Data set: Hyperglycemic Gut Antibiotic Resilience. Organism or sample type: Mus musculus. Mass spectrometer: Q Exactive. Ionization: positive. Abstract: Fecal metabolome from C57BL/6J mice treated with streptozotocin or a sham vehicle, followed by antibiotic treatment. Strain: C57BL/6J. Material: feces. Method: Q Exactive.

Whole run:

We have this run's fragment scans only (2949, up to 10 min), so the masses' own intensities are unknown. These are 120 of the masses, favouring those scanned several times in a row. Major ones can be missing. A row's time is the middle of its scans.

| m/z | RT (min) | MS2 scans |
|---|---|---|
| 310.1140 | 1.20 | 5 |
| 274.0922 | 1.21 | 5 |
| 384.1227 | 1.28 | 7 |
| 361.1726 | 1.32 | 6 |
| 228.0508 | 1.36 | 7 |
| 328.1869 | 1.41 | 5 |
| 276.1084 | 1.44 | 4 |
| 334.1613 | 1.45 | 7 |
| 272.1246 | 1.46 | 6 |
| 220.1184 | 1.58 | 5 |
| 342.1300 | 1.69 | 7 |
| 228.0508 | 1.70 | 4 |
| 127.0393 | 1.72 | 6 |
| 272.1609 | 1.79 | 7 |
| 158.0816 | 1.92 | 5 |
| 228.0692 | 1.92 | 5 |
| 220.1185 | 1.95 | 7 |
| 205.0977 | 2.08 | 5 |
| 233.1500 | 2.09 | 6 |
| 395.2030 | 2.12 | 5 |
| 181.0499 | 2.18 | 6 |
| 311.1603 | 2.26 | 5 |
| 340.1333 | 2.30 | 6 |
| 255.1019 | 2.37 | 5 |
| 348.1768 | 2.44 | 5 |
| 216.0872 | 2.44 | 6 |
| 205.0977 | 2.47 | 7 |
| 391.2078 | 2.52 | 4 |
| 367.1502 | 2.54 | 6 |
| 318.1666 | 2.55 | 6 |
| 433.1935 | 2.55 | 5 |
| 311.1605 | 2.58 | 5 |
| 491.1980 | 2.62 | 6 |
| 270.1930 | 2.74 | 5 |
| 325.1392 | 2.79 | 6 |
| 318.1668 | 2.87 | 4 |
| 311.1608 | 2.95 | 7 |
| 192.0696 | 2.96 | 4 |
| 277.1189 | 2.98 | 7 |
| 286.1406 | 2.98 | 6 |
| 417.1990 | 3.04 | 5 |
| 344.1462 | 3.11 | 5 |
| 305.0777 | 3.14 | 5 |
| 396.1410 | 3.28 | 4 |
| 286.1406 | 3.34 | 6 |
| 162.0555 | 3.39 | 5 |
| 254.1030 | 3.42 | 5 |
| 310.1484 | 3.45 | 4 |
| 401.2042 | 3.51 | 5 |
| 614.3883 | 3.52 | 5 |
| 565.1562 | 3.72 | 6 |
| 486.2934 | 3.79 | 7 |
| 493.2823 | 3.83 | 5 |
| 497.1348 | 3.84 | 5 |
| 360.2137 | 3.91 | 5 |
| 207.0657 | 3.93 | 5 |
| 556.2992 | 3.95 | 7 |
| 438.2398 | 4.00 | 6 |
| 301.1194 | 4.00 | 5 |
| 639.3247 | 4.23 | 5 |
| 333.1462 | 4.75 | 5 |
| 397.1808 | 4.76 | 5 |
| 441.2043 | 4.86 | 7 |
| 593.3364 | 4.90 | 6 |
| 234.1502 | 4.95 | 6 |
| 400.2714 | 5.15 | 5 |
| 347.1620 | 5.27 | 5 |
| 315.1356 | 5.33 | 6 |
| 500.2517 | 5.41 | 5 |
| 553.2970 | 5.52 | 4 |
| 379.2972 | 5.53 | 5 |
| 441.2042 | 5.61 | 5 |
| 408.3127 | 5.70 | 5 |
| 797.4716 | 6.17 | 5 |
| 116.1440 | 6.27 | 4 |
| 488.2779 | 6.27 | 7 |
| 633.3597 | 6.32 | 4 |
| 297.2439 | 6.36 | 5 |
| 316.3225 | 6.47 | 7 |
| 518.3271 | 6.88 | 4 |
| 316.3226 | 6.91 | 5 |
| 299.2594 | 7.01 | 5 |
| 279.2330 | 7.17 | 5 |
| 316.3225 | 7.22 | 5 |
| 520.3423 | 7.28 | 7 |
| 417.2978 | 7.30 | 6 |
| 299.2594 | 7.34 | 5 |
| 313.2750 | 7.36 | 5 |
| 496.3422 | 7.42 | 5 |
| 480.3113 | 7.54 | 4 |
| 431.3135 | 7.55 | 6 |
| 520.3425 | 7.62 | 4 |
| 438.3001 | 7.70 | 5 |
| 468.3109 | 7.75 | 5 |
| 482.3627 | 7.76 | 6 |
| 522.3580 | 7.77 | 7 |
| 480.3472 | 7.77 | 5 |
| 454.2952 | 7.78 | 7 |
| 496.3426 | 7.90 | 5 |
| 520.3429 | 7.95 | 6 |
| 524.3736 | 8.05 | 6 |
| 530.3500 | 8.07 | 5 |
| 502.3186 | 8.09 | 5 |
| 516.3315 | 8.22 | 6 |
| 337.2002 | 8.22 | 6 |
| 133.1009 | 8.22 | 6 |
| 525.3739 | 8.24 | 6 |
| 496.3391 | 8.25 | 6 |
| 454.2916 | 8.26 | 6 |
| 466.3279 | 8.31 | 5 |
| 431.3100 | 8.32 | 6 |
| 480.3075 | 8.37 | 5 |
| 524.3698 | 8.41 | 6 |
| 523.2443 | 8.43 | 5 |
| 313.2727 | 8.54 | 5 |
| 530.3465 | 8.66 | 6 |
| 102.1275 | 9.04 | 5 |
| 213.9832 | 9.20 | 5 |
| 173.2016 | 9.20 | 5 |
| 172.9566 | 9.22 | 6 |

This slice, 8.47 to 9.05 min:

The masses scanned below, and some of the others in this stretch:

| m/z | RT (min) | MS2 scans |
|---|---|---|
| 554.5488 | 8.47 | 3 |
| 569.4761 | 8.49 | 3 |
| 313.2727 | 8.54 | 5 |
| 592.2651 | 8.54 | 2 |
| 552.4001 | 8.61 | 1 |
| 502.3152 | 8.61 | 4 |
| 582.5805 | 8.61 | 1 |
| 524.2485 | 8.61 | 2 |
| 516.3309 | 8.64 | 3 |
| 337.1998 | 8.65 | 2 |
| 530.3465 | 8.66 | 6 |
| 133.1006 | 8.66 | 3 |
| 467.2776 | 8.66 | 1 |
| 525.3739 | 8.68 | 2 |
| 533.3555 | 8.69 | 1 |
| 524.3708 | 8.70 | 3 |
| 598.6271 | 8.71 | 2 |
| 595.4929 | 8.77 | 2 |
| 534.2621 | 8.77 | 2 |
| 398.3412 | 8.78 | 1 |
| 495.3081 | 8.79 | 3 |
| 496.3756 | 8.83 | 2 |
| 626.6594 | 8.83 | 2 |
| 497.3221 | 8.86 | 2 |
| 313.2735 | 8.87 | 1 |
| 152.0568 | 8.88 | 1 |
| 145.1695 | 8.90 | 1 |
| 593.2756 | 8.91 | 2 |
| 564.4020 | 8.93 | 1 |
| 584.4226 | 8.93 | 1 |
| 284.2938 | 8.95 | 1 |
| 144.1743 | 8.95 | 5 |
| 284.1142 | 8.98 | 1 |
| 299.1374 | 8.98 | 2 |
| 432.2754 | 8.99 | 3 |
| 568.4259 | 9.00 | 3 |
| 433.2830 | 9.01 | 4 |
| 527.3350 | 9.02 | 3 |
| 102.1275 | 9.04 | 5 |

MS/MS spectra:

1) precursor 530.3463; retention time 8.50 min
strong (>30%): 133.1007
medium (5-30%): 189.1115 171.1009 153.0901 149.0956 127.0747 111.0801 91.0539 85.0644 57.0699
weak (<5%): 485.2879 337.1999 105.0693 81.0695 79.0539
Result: Ion formula probably C31H48NO6+. A better scan would help confirm this.

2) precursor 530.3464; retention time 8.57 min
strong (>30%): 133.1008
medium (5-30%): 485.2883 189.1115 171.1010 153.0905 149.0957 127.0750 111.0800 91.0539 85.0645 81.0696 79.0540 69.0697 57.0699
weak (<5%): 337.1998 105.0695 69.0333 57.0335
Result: C31H48NO6+; most likely C31H44O6 as [M+NH4]+. No structure assigned. Likely class: Benzene and substituted derivatives. A better scan would help confirm this.

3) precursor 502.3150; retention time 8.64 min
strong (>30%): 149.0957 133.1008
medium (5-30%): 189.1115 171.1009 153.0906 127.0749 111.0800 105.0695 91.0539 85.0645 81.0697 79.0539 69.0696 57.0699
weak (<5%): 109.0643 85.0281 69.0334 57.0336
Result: C29H40O6, [M+NH4]+: CCCc1ccc(C2OC(C(O)CO)C3OC(c4ccc(CCC)cc4)OC(CCC)C3O2)cc1 or an isomer (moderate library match).

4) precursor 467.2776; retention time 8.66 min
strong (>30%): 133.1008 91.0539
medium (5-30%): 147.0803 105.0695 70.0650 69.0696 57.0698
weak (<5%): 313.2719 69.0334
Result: Appears at about the same time as scan 3, and the two masses fit one molecule, C29H40O6, as [M+NH4]+ there and [M+H-H2O]+ here. So this ion is probably C29H39O5+.
Possible structures for C29H40O6 [M+H-H2O]+ (probability): CCCc1ccc(C2OC(C(O)CO)C3OC(c4ccc(CCC)cc4)OC(CCC)C3O2)cc1: 0.23; not listed: 0.77

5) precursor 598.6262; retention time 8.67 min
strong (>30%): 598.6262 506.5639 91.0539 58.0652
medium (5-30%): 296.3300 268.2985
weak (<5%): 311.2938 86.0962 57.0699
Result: C42H80N+; most likely C42H80N as [M]+. No structure assigned. A better scan would help confirm this.
Possible structures for C42H80N [M]+ (probability): benzyl-di(heptadecyl)-methylazanium, CCCCCCCCCCCCCCCCC[N+](C)(CCCCCCCCCCCCCCCCC)Cc1ccccc1: 0.13; CCCCCCCCCCCCCCCCCC[N+](C)(CCCCCCCCCCCCCCCC)Cc1ccccc1 (in silico): 0.04; not listed: 0.83

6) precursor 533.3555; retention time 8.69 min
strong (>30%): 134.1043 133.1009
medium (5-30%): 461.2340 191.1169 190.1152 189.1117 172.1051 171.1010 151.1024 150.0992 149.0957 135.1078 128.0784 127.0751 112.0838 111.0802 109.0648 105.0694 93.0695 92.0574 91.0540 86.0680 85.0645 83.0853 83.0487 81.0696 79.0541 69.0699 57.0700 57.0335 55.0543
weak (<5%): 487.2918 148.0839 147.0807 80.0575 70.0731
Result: Low-mass fragments fit 91.0540 C7H7+, 79.0541 C6H7+, 69.0699 C5H9+, 57.0700 C4H9+, 55.0543 C4H7+. Possible markers: 91.0540 (benzyl or tropylium). No formula scored well. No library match.

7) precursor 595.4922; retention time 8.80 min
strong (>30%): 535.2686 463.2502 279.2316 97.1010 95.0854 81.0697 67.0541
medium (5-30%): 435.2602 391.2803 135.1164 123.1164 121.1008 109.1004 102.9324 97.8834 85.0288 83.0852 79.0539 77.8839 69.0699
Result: Ion formula probably C36H67O6+.

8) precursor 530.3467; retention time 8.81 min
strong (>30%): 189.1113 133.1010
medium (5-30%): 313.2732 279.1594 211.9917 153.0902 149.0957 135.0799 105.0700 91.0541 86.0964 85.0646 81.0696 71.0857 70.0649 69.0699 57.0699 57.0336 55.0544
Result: C31H48NO6+; most likely C31H44O6 as [M+NH4]+. No structure assigned. Likely class: Benzene and substituted derivatives.

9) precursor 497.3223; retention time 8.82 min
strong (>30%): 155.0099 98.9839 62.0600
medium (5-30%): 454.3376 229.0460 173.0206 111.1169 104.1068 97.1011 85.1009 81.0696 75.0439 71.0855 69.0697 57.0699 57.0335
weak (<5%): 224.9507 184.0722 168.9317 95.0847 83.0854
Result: Tentatively the lipid LPG O-18:1 (C24H49O8P, [M+H]+). A better scan would help confirm this.

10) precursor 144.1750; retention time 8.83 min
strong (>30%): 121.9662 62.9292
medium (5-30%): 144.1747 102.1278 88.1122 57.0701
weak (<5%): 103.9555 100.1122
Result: Ion formula probably C9H22N+. Much of the strong signal is not assigned to this ion.

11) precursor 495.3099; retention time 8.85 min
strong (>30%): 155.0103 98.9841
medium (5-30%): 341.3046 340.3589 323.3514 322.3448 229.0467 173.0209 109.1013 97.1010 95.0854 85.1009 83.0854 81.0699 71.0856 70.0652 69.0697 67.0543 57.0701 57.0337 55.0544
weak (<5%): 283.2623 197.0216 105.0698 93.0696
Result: C24H48O8P+; most likely C24H47O8P as [M+H]+. No structure assigned.

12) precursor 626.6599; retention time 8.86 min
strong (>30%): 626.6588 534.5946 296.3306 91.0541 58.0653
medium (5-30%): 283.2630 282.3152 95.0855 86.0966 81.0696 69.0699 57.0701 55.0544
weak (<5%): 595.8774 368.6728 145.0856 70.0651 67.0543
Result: Peaks explained: 296.3306 C20H42N+, 91.0541 C7H7+, 58.0653 C3H8N+. Tentatively benzyl-methyl-dioctadecylazanium, CCCCCCCCCCCCCCCCCC[N+](C)(CCCCCCCCCCCCCCCCCC)Cc1ccccc1 or a related isomer (C44H84N, [M]+). Likely class: Benzene and substituted derivatives.

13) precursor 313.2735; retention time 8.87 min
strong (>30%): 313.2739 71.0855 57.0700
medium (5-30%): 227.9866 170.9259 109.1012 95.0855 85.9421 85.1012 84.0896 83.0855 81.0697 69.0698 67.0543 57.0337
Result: Ion formula probably C19H37O3+. A better scan would help confirm this.

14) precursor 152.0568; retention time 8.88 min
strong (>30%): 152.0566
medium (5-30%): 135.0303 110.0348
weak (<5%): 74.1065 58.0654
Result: The ion is C5H6N5O+.

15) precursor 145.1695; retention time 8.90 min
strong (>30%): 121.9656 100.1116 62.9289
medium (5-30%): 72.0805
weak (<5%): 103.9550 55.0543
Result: Neutral losses: C2H7N to 100.1116. Low-mass fragments fit 100.1116 C6H14N+, 72.0805 C4H10N+. No formula scored well. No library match.

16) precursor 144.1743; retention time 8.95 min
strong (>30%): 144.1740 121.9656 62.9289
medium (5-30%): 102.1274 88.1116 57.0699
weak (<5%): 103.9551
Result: Fragment formulas: 102.1274 C6H16N+, 88.1116 C5H14N+, 57.0699 C4H9+. Ion formula probably C9H22N+. Much of the strong signal is not assigned to this ion.

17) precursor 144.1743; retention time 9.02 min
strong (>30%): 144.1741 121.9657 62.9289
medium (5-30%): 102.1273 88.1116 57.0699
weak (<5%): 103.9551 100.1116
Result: Ion formula probably C9H22N+. This spectrum alone may not be enough to confirm it. Much of the strong signal is not assigned to this ion.

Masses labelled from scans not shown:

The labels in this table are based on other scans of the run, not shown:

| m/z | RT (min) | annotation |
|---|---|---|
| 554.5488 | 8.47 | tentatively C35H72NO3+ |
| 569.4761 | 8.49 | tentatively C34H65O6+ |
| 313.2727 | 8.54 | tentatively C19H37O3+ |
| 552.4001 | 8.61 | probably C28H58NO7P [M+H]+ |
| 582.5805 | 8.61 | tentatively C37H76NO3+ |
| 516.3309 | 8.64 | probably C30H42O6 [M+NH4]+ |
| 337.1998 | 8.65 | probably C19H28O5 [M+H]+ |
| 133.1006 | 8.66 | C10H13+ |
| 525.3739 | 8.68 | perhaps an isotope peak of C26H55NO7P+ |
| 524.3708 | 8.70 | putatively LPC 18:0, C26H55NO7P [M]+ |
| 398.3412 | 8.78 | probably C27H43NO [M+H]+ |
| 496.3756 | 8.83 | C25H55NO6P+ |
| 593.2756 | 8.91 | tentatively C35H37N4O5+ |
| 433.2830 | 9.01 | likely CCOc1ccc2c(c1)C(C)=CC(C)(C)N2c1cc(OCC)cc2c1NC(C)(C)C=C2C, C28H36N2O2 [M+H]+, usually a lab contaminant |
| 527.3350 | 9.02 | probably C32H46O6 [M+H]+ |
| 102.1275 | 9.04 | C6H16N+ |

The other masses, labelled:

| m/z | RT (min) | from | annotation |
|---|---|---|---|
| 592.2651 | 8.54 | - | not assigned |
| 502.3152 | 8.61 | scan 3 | tentatively CCCc1ccc(C2OC(C(O)CO)C3OC(c4ccc(CCC)cc4)OC(CCC)C3O2)cc1 or an isomer, C29H40O6 [M+NH4]+ |
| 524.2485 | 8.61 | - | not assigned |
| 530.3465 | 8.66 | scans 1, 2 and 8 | probably C31H44O6 [M+NH4]+ |
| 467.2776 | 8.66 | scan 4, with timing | probably [M+H-H2O]+ of the molecule that gives 502.3152 (C29H40O6) |
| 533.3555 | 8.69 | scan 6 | not assigned |
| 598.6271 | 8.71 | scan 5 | probably C42H80N [M]+ |
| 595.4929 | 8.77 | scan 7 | tentatively C36H67O6+ |
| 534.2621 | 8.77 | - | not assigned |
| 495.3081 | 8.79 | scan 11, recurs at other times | probably C24H47O8P [M+H]+ (perhaps background, or a peak's tail) |
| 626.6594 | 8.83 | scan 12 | tentatively benzyl-methyl-dioctadecylazanium or an isomer, C44H84N [M]+, usually a lab contaminant |
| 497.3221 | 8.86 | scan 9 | tentatively LPG O-18:1, C24H49O8P [M+H]+ |
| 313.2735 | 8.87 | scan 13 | tentatively C19H37O3+ |
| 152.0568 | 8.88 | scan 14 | C5H6N5O+ |
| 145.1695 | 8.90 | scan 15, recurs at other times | not assigned (perhaps background, or a peak's tail) |
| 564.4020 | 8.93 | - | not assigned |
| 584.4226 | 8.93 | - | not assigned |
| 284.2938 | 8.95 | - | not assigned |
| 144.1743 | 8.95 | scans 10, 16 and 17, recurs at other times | tentatively C9H22N+ (the spectrum may be mixed) (perhaps background, or a peak's tail) |
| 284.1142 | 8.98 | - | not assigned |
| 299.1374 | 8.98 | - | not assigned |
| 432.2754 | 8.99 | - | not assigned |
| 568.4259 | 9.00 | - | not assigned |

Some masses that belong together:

- At 8.61 min, 2 masses probably come from one molecule, tentatively CCCc1ccc(C2OC(C(O)CO)C3OC(c4ccc(CCC)cc4)OC(CCC)C3O2)cc1 or an isomer (C29H40O6): 502.3152 [M+NH4]+ and 467.2776 [M+H-H2O]+.